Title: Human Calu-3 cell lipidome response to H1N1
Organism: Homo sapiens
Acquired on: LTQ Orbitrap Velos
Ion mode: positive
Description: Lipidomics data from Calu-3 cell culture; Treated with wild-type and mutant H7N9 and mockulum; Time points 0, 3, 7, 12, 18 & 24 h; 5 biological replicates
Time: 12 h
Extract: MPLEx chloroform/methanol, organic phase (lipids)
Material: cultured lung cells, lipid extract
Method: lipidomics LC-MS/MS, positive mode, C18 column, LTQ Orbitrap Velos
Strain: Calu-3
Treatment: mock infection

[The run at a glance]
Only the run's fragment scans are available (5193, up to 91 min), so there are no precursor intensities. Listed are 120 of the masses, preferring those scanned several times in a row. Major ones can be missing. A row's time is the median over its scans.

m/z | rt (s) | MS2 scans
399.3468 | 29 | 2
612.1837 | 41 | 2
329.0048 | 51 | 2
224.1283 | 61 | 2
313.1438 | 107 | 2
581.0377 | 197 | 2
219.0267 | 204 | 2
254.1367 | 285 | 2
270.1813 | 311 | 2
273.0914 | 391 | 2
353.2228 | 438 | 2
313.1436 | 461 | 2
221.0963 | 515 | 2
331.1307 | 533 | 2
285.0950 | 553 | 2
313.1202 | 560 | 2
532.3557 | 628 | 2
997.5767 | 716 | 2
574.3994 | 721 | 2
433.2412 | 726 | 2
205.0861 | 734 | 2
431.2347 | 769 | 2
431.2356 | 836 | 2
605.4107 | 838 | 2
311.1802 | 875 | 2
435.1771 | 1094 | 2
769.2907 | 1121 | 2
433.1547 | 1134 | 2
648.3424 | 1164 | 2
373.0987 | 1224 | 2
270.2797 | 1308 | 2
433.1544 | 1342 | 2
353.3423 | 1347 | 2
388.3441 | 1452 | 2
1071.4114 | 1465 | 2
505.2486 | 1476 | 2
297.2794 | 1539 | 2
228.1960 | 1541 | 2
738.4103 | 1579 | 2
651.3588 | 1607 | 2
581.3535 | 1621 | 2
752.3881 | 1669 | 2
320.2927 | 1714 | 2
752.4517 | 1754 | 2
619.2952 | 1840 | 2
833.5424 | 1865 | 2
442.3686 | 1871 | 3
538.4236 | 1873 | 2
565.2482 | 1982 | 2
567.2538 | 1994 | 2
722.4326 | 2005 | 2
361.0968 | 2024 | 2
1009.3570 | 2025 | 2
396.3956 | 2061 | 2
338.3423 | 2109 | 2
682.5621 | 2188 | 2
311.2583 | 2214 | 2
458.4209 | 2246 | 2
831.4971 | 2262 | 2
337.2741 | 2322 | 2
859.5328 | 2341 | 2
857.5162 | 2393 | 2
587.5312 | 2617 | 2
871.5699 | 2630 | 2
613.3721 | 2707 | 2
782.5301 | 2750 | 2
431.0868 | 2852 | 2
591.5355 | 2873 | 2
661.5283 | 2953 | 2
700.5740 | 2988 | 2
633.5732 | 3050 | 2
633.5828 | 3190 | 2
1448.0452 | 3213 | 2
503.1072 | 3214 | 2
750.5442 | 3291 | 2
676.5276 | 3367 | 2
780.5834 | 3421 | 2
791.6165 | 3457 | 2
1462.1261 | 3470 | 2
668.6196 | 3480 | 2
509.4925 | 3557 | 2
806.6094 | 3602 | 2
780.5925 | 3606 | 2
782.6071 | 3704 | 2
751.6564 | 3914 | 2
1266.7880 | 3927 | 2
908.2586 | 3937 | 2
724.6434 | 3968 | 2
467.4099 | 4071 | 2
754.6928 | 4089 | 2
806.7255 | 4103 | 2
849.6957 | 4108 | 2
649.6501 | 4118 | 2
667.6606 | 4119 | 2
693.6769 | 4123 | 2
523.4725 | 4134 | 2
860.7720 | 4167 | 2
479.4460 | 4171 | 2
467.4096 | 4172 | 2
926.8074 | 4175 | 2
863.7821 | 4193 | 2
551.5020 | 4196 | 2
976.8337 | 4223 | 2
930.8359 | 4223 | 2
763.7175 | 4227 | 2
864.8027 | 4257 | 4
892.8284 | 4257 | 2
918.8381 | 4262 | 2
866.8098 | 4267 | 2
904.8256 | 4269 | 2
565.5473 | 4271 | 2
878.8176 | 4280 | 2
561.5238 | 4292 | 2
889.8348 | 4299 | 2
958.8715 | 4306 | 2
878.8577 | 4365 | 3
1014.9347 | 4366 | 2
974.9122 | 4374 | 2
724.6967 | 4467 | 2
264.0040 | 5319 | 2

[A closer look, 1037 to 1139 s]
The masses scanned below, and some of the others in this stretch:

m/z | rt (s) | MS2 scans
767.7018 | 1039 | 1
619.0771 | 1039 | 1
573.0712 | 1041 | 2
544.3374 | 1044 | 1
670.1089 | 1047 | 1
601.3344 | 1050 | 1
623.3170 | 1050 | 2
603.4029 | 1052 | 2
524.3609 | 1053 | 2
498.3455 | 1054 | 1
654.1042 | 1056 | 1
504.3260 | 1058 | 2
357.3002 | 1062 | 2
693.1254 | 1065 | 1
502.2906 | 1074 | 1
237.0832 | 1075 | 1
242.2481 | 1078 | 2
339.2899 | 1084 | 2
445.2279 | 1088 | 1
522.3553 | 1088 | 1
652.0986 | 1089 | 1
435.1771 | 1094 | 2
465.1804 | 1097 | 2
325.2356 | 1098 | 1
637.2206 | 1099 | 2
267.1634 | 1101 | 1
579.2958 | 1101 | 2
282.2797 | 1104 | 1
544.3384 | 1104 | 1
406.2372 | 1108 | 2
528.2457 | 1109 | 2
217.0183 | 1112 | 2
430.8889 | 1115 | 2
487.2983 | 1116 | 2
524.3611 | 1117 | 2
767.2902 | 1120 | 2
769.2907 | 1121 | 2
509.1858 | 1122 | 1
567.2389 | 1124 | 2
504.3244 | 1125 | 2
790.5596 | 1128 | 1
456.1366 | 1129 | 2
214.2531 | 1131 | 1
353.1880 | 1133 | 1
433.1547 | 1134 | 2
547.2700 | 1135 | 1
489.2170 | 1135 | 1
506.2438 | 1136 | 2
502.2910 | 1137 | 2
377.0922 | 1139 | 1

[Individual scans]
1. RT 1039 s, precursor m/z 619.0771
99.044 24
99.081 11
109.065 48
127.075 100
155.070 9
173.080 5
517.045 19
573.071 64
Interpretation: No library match. Tentative formulas, best first: C23H23O20+, score 0.87; C23H28BrN2O13+, score 0.09. The first would be C23H22O20 as [M+H]+. Assuming C23H23O20+: fragment formulas: 573.071 C22H21O18+, 517.045 C19H17O17+, 173.080 C8H13O4+, 155.070 C8H11O3+, 127.075 C7H11O2+, 109.065 C7H9O+, 99.081 C6H11O+, 99.044 C5H7O2+. Precursor loses CH2O2 to 573.071.

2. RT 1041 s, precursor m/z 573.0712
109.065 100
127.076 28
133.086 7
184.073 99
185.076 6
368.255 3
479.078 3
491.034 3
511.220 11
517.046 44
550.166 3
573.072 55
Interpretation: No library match. No formula scored well. Small ions: 133.086 C6H13O3+, 127.076 C7H11O2+, 109.065 C7H9O+.

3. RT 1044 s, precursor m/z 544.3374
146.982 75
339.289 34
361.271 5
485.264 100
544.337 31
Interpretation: Likely formula C26H52NO7P ([M+Na]+, ion C26H52NNaO7P+). Likely class: Glycerophospholipids.
Peak formulas, by exact mass:
146.982 C2H5NaO4P+
339.289 C21H39O3+
361.271 C21H38NaO3+
485.264 C23H43NaO7P+
544.337 precursor

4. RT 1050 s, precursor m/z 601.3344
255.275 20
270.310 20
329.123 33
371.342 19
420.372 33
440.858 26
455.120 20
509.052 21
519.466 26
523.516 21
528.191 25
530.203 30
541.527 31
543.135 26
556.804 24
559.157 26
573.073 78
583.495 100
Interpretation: Composition C27H54O12P+; not identified further. Another ion of the same compound would help confirm this.

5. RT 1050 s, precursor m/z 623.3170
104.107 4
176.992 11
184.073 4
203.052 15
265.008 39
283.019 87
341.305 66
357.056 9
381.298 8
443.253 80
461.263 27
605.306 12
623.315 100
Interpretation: Tentatively the lipid LPI 18:0 (C27H53O12P, [M+Na]+).
Peak formulas, by exact mass:
176.992 C3H7NaO5P+
203.052 C6H12NaO6+
265.008 C6H11NaO8P+
283.019 C6H13NaO9P+
341.305 C21H41O3+
357.056 C9H19NaO11P+
381.298 C21H42NaO4+
443.253 C21H41NaO6P+
461.263 C21H43NaO7P+
605.306 C27H51NaO11P+
623.315 precursor

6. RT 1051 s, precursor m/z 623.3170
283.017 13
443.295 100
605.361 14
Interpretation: Tentatively the lipid LPI 18:0 (C27H53O12P, [M+Na]+). A better scan would help confirm this.
Peak formulas, by exact mass:
443.295 C24H44O5P+

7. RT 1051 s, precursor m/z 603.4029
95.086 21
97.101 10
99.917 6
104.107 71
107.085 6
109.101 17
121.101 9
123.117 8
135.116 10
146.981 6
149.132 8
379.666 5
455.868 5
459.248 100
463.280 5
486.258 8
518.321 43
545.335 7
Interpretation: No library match. No formula scored well. Small ions: 149.132 C11H17+, 135.116 C10H15+, 123.117 C9H15+, 121.101 C9H13+, 109.101 C8H13+, 107.085 C8H11+, 104.107 C5H14NO+, 97.101 C7H13+, 95.086 C7H11+.

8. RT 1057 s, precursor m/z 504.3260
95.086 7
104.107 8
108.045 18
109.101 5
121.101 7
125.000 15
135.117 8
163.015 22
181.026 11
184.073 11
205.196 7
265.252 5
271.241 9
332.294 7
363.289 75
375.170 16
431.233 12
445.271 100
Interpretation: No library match. No formula scored well. Small ions: 135.117 C10H15+, 121.101 C9H13+, 109.101 C8H13+, 108.045 C6H6NO+, 104.107 C5H14NO+, 95.086 C7H11+.

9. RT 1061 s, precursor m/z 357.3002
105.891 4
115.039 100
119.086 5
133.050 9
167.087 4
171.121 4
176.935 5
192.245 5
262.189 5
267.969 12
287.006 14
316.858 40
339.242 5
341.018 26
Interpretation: Likely formula C21H40O4 ([M+H]+, ion C21H41O4+). Likely class: Fatty Acyls.
Peak formulas, by exact mass:
115.039 C5H7O3+
119.086 C9H11+
133.050 C5H9O4+

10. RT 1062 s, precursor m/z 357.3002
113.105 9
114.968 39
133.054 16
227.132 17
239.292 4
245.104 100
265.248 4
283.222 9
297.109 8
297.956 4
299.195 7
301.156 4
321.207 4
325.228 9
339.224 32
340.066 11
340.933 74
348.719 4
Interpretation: Composition C21H41O4+; not identified further. A better scan would help confirm this. Some main peaks are unassigned, so the spectrum may be mixed.

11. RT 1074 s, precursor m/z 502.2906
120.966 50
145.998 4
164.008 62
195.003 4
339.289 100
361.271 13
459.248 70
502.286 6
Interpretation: Tentative: LPE 18:1 (C23H46NO7P, [M+Na]+). The chain is known only by its carbons and double bonds.
Peak formulas, by exact mass:
145.998 C2H6NNaO3P+
164.008 C2H8NNaO4P+
195.003 C3H9NaO6P+
339.289 C21H39O3+
361.271 C21H38NaO3+
459.248 C21H41NaO7P+
502.286 precursor

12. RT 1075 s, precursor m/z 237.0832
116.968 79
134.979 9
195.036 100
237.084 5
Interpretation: Likely inorganic or metal-containing ion.

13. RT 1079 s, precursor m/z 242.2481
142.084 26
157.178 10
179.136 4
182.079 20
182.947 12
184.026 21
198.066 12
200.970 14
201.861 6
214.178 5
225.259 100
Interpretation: Best ion formula, uncertain: C15H32NO+. A better scan would help confirm this.

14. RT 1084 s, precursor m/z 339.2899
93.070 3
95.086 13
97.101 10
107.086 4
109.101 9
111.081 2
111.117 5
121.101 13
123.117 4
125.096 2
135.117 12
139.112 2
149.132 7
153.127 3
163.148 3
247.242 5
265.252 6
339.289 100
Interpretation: Lipid MG 18:1 (C21H40O4, [M+H-H2O]+), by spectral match. Belongs to monoacylglycerol.
Peak formulas, by exact mass:
93.070 C7H9+
95.086 C7H11+
97.101 C7H13+
107.086 C8H11+
109.101 C8H13+
111.081 C7H11O+
111.117 C8H15+
121.101 C9H13+
123.117 C9H15+
125.096 C8H13O+
135.117 C10H15+
139.112 C9H15O+
149.132 C11H17+
153.127 C10H17O+
163.148 C12H19+
247.242 C18H31+
265.252 C18H33O+
339.289 precursor

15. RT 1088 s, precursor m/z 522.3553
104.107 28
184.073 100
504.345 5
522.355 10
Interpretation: [M+H]+ of LPC 18:1, C26H52NO7P (rule-based lipid annotation). The chain is known only by its carbons and double bonds.
Peak formulas, by exact mass:
104.107 C5H14NO+
184.073 C5H15NO4P+
504.345 C26H51NO6P+
522.355 precursor

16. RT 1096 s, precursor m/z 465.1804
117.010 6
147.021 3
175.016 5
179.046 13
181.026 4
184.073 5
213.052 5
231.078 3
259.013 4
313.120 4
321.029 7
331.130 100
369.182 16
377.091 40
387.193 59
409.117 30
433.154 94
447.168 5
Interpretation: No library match. Tentative formulas, best first: C20H35O8P2+, score 0.54. The first would be C20H34O8P2 as [M+H]+. Assuming C20H35O8P2+: fragment formulas: 447.168 C20H33O7P2+, 433.154 C19H31O7P2+, 409.117 C16H27O8P2+, 377.091 C15H23O7P2+, 369.182 C19H30O5P+, 321.029 C11H15O7P2+, 313.120 C15H22O5P+, 259.013 C6H13O7P2+, 181.026 C5H10O5P+, 179.046 C6H12O4P+, 175.016 C6H8O4P+. Precursor loses CH4O to 433.154, C4H8 to 409.117.

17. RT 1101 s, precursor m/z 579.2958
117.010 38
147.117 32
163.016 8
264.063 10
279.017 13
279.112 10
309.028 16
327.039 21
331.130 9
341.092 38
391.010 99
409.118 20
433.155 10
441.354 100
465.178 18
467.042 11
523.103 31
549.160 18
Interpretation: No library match. No formula scored well. Small ions: 147.117 C11H15+.

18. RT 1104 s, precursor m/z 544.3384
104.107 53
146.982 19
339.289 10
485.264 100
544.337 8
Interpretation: LPC 18:1, C26H52NO7P, [M+Na]+ (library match). Double-bond position and branching are not determined. Class: lysophosphatidylcholine.
Peak formulas, by exact mass:
104.107 C5H14NO+
146.982 C2H5NaO4P+
339.289 C21H39O3+
485.264 C23H43NaO7P+
544.337 precursor

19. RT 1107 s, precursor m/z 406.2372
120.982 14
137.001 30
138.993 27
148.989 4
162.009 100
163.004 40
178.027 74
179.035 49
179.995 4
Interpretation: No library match. Tentative formulas, best first: C18H36N3O5S+, score 0.28.

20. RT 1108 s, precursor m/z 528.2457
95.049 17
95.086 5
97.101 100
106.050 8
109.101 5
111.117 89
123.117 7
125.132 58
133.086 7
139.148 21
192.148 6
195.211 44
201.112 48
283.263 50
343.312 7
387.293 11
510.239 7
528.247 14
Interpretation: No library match. Tentative formulas, best first: C25H38NO11+, score 0.87. Assuming C25H38NO11+: assigned ions: 201.112 C10H17O4+, 195.211 C14H27+, 139.148 C10H19+, 133.086 C6H13O3+, 125.132 C9H17+, 123.117 C9H15+, 111.117 C8H15+, 109.101 C8H13+, 106.050 C3H8NO3+, 97.101 C7H13+, 95.086 C7H11+, 95.049 C6H7O+.

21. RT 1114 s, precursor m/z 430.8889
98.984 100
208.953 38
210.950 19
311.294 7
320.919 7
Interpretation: Likely inorganic or metal-containing ion.

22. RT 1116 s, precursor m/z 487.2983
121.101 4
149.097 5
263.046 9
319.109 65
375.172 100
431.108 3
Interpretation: Likely formula C29H43O4P ([M+H]+, ion C29H44O4P+). Likely class: Organic phosphoric acids and derivatives.
Peak formulas, by exact mass:
149.097 C10H13O+
263.046 C13H12O4P+
319.109 C17H20O4P+
375.172 C21H28O4P+
Structure candidates for C29H43O4P [M+H]+, most likely first:
CC(C)(C)c1cc2c(c(C(C)(C)C)c1)OP(=O)(O)Oc1c(cc(C(C)(C)C)cc1C(C)(C)C)C2: 0.32
CC(C)(C)c1ccc2c(C(C)(C)C)c1Cc1c(C(C)(C)C)ccc(c1C(C)(C)C)OP(=O)(O)O2: 0.04
COP1(=O)Oc2c(cc(C(C)(C)C)cc2C(C)(C)C)-c2cc(C(C)(C)C)cc(C(C)(C)C)c2O1: 0.04
CC(C)(C)c1cc2c(c(C(C)(C)C)c1)Cc1c(cc(C(C)(C)C)cc1C(C)(C)C)OP(=O)(O)O2: 0.04
other: 0.56

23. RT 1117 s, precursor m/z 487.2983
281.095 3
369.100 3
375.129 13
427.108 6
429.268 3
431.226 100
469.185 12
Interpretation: Composition C29H44O4P+; not identified further. A better scan would help confirm this. Some main peaks are unassigned, so the spectrum may be mixed.

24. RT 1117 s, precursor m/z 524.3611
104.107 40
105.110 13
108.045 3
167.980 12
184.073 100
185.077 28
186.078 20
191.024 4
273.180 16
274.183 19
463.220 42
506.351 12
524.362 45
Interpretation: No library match. No formula scored well. Precursor loses H2O to 506.351. Small ions: 104.107 C5H14NO+.

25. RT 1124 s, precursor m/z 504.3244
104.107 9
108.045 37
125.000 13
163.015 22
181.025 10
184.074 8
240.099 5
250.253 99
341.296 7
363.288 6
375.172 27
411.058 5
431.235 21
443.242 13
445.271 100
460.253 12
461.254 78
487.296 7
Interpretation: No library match. No formula scored well. Small ions: 108.045 C6H6NO+, 104.107 C5H14NO+.

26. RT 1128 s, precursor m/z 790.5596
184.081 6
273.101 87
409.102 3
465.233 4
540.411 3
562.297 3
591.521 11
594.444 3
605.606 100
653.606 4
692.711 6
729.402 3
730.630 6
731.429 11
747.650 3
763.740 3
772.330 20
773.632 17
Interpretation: Best ion formula, uncertain: C42H81NO10P+. A better scan would help confirm this.

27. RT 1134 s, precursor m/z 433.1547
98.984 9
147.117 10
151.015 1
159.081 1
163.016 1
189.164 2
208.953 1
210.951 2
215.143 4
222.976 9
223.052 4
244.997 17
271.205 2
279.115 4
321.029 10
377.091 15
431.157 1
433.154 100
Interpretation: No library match. No formula scored well. Precursor loses C4H8 to 377.091. Small ions: 147.117 C11H15+.

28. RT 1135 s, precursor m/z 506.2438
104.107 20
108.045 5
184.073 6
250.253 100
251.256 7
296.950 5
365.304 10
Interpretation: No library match. No formula scored well. Small ions: 104.107 C5H14NO+.

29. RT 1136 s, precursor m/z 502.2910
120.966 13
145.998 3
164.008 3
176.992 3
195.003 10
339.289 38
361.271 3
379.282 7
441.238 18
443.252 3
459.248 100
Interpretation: Lipid LPE 18:1 (C23H46NO7P, [M+Na]+), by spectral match. The chain is known only by its carbons and double bonds.
Peak formulas, by exact mass:
145.998 C2H6NNaO3P+
164.008 C2H8NNaO4P+
176.992 C3H7NaO5P+
195.003 C3H9NaO6P+
339.289 C21H39O3+
361.271 C21H38NaO3+
379.282 C21H40NaO4+
441.238 C21H39NaO6P+
459.248 C21H41NaO7P+

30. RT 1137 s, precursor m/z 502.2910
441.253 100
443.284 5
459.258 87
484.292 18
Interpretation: Best ion formula, uncertain: C23H46NNaO7P+. A better scan would help confirm this. Some main peaks are unassigned, so the spectrum may be mixed.

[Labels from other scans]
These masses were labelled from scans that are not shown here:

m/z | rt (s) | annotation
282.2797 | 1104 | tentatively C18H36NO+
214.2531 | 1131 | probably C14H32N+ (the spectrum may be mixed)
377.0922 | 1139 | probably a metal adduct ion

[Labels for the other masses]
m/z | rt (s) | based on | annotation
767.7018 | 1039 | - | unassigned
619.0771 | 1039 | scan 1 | unassigned
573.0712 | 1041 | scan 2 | unassigned
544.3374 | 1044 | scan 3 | probably C26H52NO7P [M+Na]+
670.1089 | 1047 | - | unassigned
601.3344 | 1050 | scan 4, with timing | probably [M+H]+ of the molecule that gives 623.3170 (tentatively LPI 18:0)
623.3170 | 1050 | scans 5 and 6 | tentatively LPI 18:0, C27H53O12P [M+Na]+
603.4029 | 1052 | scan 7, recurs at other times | unassigned (perhaps background, or a peak's tail)
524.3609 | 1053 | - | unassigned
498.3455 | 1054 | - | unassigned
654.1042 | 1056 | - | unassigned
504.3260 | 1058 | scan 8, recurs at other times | unassigned (perhaps background, or a peak's tail)
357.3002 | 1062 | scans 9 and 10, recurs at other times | probably C21H40O4 [M+H]+ (perhaps background, or a peak's tail)
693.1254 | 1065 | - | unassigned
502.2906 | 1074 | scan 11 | tentatively LPE 18:1 or an isomer, C23H46NO7P [M+Na]+
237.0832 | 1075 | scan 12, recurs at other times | probably an inorganic or metal-containing ion (perhaps background, or a peak's tail)
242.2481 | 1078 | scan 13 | tentatively C15H32NO+
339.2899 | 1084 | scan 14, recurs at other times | putatively MG 18:1, C21H40O4 [M+H-H2O]+ (perhaps background, or a peak's tail)
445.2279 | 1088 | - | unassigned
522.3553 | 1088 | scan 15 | LPC 18:1, C26H52NO7P [M+H]+
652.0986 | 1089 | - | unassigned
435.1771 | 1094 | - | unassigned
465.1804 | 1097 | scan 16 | unassigned
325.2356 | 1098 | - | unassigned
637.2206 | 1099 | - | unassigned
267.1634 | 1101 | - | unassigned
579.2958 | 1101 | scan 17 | unassigned
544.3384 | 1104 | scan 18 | putatively LPC 18:1, C26H52NO7P [M+Na]+
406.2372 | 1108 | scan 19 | unassigned
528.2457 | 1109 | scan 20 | unassigned
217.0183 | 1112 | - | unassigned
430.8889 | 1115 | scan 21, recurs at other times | probably an inorganic or metal-containing ion (perhaps background, or a peak's tail)
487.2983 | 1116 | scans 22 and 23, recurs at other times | probably C29H43O4P [M+H]+ (perhaps background, or a peak's tail)
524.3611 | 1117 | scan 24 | unassigned
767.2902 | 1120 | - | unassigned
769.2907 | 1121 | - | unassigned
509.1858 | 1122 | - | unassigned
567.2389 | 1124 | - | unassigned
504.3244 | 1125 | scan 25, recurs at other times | unassigned (perhaps background, or a peak's tail)
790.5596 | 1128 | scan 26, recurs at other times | tentatively C42H81NO10P+ (perhaps background, or a peak's tail)
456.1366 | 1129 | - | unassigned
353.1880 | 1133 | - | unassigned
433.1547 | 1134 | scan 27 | unassigned
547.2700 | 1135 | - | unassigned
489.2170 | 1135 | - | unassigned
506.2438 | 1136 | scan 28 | unassigned
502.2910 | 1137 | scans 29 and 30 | putatively LPE 18:1, C23H46NO7P [M+Na]+

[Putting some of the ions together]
- At 1050 s, 2 masses probably come from one molecule, tentatively LPI 18:0 (C27H53O12P): 623.3170 [M+Na]+ and 601.3344 [M+H]+.